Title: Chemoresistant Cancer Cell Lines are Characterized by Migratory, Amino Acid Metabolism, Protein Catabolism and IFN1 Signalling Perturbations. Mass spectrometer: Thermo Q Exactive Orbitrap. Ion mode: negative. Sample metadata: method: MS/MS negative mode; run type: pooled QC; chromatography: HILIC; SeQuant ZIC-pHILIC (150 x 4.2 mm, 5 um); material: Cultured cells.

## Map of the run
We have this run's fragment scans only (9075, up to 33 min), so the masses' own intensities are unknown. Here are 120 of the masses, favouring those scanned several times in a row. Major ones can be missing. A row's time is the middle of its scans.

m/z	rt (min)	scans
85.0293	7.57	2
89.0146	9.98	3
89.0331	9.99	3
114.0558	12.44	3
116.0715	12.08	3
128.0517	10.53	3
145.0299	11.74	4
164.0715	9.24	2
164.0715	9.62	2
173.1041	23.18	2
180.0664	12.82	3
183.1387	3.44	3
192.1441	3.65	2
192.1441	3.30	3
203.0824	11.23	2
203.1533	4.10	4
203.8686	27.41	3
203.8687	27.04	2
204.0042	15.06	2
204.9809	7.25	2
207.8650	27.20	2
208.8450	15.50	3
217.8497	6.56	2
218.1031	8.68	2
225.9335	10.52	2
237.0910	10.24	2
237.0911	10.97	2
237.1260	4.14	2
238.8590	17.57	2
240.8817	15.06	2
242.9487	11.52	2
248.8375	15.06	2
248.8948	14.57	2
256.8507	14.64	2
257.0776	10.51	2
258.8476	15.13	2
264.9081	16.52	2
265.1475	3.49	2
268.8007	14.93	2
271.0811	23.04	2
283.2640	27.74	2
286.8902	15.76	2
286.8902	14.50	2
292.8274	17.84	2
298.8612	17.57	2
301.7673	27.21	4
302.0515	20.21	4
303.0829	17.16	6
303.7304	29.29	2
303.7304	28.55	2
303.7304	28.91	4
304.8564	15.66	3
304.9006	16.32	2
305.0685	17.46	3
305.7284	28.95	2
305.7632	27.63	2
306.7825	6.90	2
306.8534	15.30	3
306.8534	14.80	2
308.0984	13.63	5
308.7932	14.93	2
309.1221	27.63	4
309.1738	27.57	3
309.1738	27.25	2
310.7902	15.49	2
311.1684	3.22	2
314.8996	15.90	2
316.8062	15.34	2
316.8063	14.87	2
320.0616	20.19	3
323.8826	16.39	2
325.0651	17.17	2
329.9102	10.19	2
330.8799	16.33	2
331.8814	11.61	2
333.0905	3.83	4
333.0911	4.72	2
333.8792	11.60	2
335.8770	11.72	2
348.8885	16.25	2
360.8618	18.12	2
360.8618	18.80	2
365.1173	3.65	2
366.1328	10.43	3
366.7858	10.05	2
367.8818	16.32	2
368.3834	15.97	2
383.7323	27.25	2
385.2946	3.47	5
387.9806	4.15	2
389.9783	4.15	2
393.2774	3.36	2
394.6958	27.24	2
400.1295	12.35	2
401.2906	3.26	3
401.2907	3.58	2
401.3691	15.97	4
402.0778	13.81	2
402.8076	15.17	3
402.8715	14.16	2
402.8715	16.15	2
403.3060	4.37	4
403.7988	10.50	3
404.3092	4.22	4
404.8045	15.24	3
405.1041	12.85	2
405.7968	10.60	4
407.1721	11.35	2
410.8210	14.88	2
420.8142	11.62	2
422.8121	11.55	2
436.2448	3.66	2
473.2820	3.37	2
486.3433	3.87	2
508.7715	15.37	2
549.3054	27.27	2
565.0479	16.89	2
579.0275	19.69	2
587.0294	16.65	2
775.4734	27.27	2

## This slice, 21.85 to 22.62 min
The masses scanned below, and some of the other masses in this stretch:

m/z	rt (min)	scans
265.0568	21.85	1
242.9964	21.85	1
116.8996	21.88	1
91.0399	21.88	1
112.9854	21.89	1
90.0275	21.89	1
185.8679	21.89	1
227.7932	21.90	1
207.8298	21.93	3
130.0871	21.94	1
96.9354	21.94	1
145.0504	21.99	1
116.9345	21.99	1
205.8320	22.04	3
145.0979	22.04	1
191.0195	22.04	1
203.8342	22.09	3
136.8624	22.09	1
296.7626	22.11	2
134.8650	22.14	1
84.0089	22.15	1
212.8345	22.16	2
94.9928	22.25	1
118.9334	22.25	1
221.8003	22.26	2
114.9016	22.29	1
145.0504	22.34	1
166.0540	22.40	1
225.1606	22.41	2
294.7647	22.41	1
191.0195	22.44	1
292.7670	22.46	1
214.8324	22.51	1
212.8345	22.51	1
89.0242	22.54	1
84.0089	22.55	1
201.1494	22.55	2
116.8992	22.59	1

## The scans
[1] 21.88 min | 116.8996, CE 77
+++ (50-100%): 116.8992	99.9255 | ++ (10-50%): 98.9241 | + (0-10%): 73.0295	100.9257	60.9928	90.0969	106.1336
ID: Reads as inorganic or metal-containing ion. Estimated probability 0.80.

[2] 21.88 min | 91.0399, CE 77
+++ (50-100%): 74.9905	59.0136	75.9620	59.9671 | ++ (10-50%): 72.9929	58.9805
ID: Ion formula probably C3H7O3-. The spectrum may be mixed.

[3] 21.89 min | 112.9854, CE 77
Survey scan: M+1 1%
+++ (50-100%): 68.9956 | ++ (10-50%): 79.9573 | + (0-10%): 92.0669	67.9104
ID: [M-H]- of C2HF3O2; best candidate, uncertain: Trifluoroacetic acid, O=C(O)C(F)(F)F. Estimated probability 0.61. Likely class: Carboxylic acids and derivatives.
Peak formulas, by exact mass:
  68.9956: CF3-
Chance of each structure for C2HF3O2 [M-H]-:
  Trifluoroacetic acid, O=C(O)C(F)(F)F, p=61%
  2,2-difluoro-2-hydroxyacetyl fluoride, O=C(F)C(O)(F)F, p=7%
  3,3,4-trifluorodioxetane, FC1OOC1(F)F, p=5%
  other, p=27%

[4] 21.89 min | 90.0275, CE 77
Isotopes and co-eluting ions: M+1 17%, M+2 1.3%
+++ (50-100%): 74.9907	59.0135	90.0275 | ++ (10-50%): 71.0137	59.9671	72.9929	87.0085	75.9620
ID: The ion is C3H5O3-. The selected precursor is its M+1 isotope peak.

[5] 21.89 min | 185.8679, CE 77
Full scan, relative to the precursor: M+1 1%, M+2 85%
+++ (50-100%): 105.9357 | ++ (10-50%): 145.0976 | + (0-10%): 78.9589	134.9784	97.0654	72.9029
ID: Reads as inorganic or metal-containing ion. Estimated probability 0.65.

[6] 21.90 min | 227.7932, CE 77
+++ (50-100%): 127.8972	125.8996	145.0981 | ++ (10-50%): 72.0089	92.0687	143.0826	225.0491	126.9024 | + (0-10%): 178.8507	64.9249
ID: Not annotated.

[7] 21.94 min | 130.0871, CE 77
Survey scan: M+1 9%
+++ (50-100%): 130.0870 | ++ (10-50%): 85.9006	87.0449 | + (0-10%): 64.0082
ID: Ion C6H12NO2-, likely [M-H]- of C6H13NO2; structure open.

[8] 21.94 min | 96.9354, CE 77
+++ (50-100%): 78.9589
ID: Reads as inorganic or metal-containing ion. Estimated probability 0.80. The spectrum may be mixed.

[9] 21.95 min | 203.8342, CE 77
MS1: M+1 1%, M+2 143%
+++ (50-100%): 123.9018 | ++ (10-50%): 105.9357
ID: Reads as inorganic or metal-containing ion. Estimated probability 0.80.

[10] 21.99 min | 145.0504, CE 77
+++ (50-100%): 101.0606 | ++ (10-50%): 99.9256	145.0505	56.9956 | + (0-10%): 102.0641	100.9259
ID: The ion is C6H9O4-. Estimated probability 1.00.
Peak formulas, by exact mass:
  101.0606: C5H9O2-
  145.0505: precursor

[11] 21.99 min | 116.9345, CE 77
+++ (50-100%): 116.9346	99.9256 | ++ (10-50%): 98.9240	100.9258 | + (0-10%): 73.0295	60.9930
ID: Reads as inorganic or metal-containing ion. Estimated probability 0.80. The spectrum may be mixed.

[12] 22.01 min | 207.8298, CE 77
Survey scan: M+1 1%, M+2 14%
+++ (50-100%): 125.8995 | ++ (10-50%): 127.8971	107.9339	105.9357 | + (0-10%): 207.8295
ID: Reads as inorganic or metal-containing ion. Estimated probability 0.80.

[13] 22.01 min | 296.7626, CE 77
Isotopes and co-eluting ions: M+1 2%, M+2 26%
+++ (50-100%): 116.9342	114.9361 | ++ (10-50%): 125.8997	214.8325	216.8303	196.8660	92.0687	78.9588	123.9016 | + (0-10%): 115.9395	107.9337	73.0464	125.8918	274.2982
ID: Reads as inorganic or metal-containing ion. Estimated probability 0.80.

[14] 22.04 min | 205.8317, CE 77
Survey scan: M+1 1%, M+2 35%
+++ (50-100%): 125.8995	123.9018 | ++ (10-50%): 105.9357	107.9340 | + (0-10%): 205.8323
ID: Reads as inorganic or metal-containing ion. Estimated probability 0.80.

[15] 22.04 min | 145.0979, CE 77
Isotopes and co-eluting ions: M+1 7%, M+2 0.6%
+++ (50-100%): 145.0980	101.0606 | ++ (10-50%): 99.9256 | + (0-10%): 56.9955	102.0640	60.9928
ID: Ion C6H13N2O2-, likely [M-H]- of C6H14N2O2; structure open. Estimated probability 0.96.
Peak formulas, by exact mass:
  101.0606: C5H9O2-
  145.0980: precursor

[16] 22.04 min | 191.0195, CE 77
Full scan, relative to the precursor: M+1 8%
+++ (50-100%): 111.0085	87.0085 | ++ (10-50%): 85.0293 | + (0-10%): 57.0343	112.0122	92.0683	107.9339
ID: Neutral formula C6H8O7 ([M-H]-); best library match Citric acid, SMILES O=C(O)CC(O)(CC(=O)O)C(=O)O.
Peak formulas, by exact mass:
  57.0343: C3H5O-
  85.0293: C4H5O2-
  87.0085: C3H3O3-
  111.0085: C5H3O3-

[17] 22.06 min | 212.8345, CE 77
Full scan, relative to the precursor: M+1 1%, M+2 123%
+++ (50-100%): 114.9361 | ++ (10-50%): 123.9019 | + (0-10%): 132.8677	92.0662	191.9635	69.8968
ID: Reads as inorganic or metal-containing ion. Estimated probability 0.80.

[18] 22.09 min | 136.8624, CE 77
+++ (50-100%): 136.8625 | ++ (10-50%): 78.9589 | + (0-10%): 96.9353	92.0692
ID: Reads as inorganic or metal-containing ion. Estimated probability 0.80.

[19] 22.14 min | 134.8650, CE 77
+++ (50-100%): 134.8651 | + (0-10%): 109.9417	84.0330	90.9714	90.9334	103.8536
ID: Reads as inorganic or metal-containing ion. Estimated probability 0.65.

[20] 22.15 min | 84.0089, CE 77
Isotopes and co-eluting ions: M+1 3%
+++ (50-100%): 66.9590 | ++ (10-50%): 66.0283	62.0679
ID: The ion is C3H2NO2-.

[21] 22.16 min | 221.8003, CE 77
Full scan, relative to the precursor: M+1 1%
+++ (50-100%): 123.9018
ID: Reads as inorganic or metal-containing ion. Estimated probability 0.80.

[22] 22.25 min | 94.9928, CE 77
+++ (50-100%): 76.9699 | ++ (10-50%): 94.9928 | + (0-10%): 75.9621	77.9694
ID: Reads as inorganic or metal-containing ion. Estimated probability 0.80. The spectrum may be mixed.

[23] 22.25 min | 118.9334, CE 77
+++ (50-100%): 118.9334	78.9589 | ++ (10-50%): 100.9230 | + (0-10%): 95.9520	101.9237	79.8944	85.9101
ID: Reads as inorganic or metal-containing ion. Estimated probability 0.80. The spectrum may be mixed.

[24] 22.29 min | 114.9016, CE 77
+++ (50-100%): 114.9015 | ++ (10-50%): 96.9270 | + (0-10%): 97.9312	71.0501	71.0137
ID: Reads as inorganic or metal-containing ion. Estimated probability 0.65.

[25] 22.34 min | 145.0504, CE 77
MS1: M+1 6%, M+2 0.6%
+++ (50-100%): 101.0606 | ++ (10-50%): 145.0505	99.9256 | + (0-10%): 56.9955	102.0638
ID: The ion is C6H9O4-. Estimated probability 1.00.
Peak formulas, by exact mass:
  101.0606: C5H9O2-
  145.0505: precursor

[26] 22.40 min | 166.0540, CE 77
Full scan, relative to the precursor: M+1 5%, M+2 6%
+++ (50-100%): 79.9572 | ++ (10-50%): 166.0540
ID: Ion C5H12NO3S-, likely [M-H]- of C5H13NO3S; structure open. Estimated probability 0.89.
Chance of each structure for C5H13NO3S [M-H]-:
  5-aminopentane-1-sulfonic acid, NCCCCCS(=O)(=O)O, p=14%
  2-(propylamino)ethanesulfonic acid, CCCNCCS(=O)(=O)O, p=4%
  other, p=82%

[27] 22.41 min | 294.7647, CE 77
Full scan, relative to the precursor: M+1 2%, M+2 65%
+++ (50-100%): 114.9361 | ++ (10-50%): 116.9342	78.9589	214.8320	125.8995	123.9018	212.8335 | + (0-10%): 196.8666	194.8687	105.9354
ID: Reads as inorganic or metal-containing ion. Estimated probability 0.80.

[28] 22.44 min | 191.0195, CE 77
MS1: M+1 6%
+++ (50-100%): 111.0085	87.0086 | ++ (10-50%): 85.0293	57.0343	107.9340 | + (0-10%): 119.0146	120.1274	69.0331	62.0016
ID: [M-H]- of C6H8O7; probably Citric acid, O=C(O)CC(O)(CC(=O)O)C(=O)O or a near isomer. Estimated probability 0.82. Likely class: Carboxylic acids and derivatives.
Peak formulas, by exact mass:
  57.0343: C3H5O-
  85.0293: C4H5O2-
  87.0086: C3H3O3-
  111.0085: C5H3O3-
Chance of each structure for C6H8O7 [M-H]-:
  Citric acid, O=C(O)CC(O)(CC(=O)O)C(=O)O, p=46%
  other, p=54%

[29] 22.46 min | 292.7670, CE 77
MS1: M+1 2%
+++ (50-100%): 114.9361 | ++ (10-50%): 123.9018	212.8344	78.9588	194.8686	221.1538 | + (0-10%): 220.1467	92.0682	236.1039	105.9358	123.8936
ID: Reads as inorganic or metal-containing ion. Estimated probability 0.80.

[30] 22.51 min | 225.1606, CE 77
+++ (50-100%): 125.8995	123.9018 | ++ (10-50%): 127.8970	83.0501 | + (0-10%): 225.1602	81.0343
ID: Not annotated. The spectrum may be mixed.

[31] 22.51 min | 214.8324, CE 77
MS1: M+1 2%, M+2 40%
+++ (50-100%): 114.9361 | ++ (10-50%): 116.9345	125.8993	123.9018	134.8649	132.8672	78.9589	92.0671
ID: Reads as inorganic or metal-containing ion. Estimated probability 0.80.

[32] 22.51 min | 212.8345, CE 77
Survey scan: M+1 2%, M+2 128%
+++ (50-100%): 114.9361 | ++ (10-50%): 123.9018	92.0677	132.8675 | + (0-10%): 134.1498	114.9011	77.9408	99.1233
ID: Reads as inorganic or metal-containing ion. Estimated probability 0.80.

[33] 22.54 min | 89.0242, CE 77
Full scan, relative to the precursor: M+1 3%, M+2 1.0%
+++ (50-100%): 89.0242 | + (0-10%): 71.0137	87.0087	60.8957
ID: [M-H]- of C3H6O3; best candidate, uncertain: Lactic acid, CC(O)C(=O)O. Estimated probability 0.66.
Peak formulas, by exact mass:
  71.0137: C3H3O2-
  89.0242: precursor
Chance of each structure for C3H6O3 [M-H]-:
  Lactic acid, CC(O)C(=O)O, p=66%
  Dihydroxyacetone, O=C(CO)CO, p=9%
  other, p=25%

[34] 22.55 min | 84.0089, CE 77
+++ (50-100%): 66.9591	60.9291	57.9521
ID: Ion C3H2NO2-, likely [M-H]- of C3H3NO2; structure open.

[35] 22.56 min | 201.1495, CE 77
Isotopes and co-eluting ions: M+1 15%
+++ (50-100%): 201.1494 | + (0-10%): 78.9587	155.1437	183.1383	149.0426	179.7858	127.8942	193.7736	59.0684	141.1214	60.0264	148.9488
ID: Ion formula probably C11H21O3-.

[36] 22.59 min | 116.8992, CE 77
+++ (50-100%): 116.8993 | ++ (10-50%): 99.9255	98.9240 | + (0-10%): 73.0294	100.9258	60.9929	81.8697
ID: Reads as inorganic or metal-containing ion. Estimated probability 0.80.

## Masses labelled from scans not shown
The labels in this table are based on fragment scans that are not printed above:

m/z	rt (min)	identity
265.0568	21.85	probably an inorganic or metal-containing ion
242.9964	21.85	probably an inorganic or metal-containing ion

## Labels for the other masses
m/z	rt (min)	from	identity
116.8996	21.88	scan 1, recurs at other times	probably an inorganic or metal-containing ion (perhaps background, or a peak's tail)
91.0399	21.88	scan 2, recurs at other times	tentatively C3H7O3- (the spectrum may be mixed) (perhaps background, or a peak's tail)
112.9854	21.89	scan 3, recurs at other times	tentatively Trifluoroacetic acid, C2HF3O2 [M-H]-, usually a lab contaminant (perhaps background, or a peak's tail)
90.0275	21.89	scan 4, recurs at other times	perhaps an isotope peak of C3H5O3- (perhaps background, or a peak's tail)
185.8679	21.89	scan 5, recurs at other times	probably an inorganic or metal-containing ion (perhaps background, or a peak's tail)
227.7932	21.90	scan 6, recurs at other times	unknown (perhaps background, or a peak's tail)
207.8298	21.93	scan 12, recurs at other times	probably an inorganic or metal-containing ion (perhaps background, or a peak's tail)
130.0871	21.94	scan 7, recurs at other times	probably C6H13NO2 [M-H]- (perhaps background, or a peak's tail)
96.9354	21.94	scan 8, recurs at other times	probably an inorganic or metal-containing ion (perhaps background, or a peak's tail)
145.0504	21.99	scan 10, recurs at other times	C6H9O4- (perhaps background, or a peak's tail)
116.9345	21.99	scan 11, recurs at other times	probably an inorganic or metal-containing ion (perhaps background, or a peak's tail)
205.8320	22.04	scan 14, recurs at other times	probably an inorganic or metal-containing ion (perhaps background, or a peak's tail)
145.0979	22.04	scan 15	probably C6H14N2O2 [M-H]-
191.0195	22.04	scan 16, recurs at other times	putatively Citric acid, C6H8O7 [M-H]- (perhaps background, or a peak's tail)
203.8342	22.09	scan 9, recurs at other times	probably an inorganic or metal-containing ion (perhaps background, or a peak's tail)
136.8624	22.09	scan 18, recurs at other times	probably an inorganic or metal-containing ion (perhaps background, or a peak's tail)
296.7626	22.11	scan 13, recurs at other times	probably an inorganic or metal-containing ion (perhaps background, or a peak's tail)
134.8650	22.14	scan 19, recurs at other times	probably an inorganic or metal-containing ion (perhaps background, or a peak's tail)
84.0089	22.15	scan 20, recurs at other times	probably C3H2NO2- (perhaps background, or a peak's tail)
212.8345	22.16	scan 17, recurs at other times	probably an inorganic or metal-containing ion (perhaps background, or a peak's tail)
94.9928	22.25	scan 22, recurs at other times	probably an inorganic or metal-containing ion (perhaps background, or a peak's tail)
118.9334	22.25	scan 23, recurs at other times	probably an inorganic or metal-containing ion (perhaps background, or a peak's tail)
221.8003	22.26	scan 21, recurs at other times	probably an inorganic or metal-containing ion (perhaps background, or a peak's tail)
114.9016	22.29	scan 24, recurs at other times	probably an inorganic or metal-containing ion (perhaps background, or a peak's tail)
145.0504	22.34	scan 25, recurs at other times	C6H9O4- (perhaps background, or a peak's tail)
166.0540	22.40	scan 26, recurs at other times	probably C5H13NO3S [M-H]- (perhaps background, or a peak's tail)
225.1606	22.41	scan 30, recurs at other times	unknown (perhaps background, or a peak's tail)
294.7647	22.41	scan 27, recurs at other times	probably an inorganic or metal-containing ion (perhaps background, or a peak's tail)
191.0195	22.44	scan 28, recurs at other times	likely Citric acid or an isomer, C6H8O7 [M-H]- (perhaps background, or a peak's tail)
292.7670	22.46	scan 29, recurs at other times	probably an inorganic or metal-containing ion (perhaps background, or a peak's tail)
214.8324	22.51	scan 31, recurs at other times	probably an inorganic or metal-containing ion (perhaps background, or a peak's tail)
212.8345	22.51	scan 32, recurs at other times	probably an inorganic or metal-containing ion (perhaps background, or a peak's tail)
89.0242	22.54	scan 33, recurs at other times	tentatively Lactic acid, C3H6O3 [M-H]- (perhaps background, or a peak's tail)
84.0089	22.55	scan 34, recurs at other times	probably C3H3NO2 [M-H]- (perhaps background, or a peak's tail)
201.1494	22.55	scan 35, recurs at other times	tentatively C11H21O3- (perhaps background, or a peak's tail)
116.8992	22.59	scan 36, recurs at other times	probably an inorganic or metal-containing ion (perhaps background, or a peak's tail)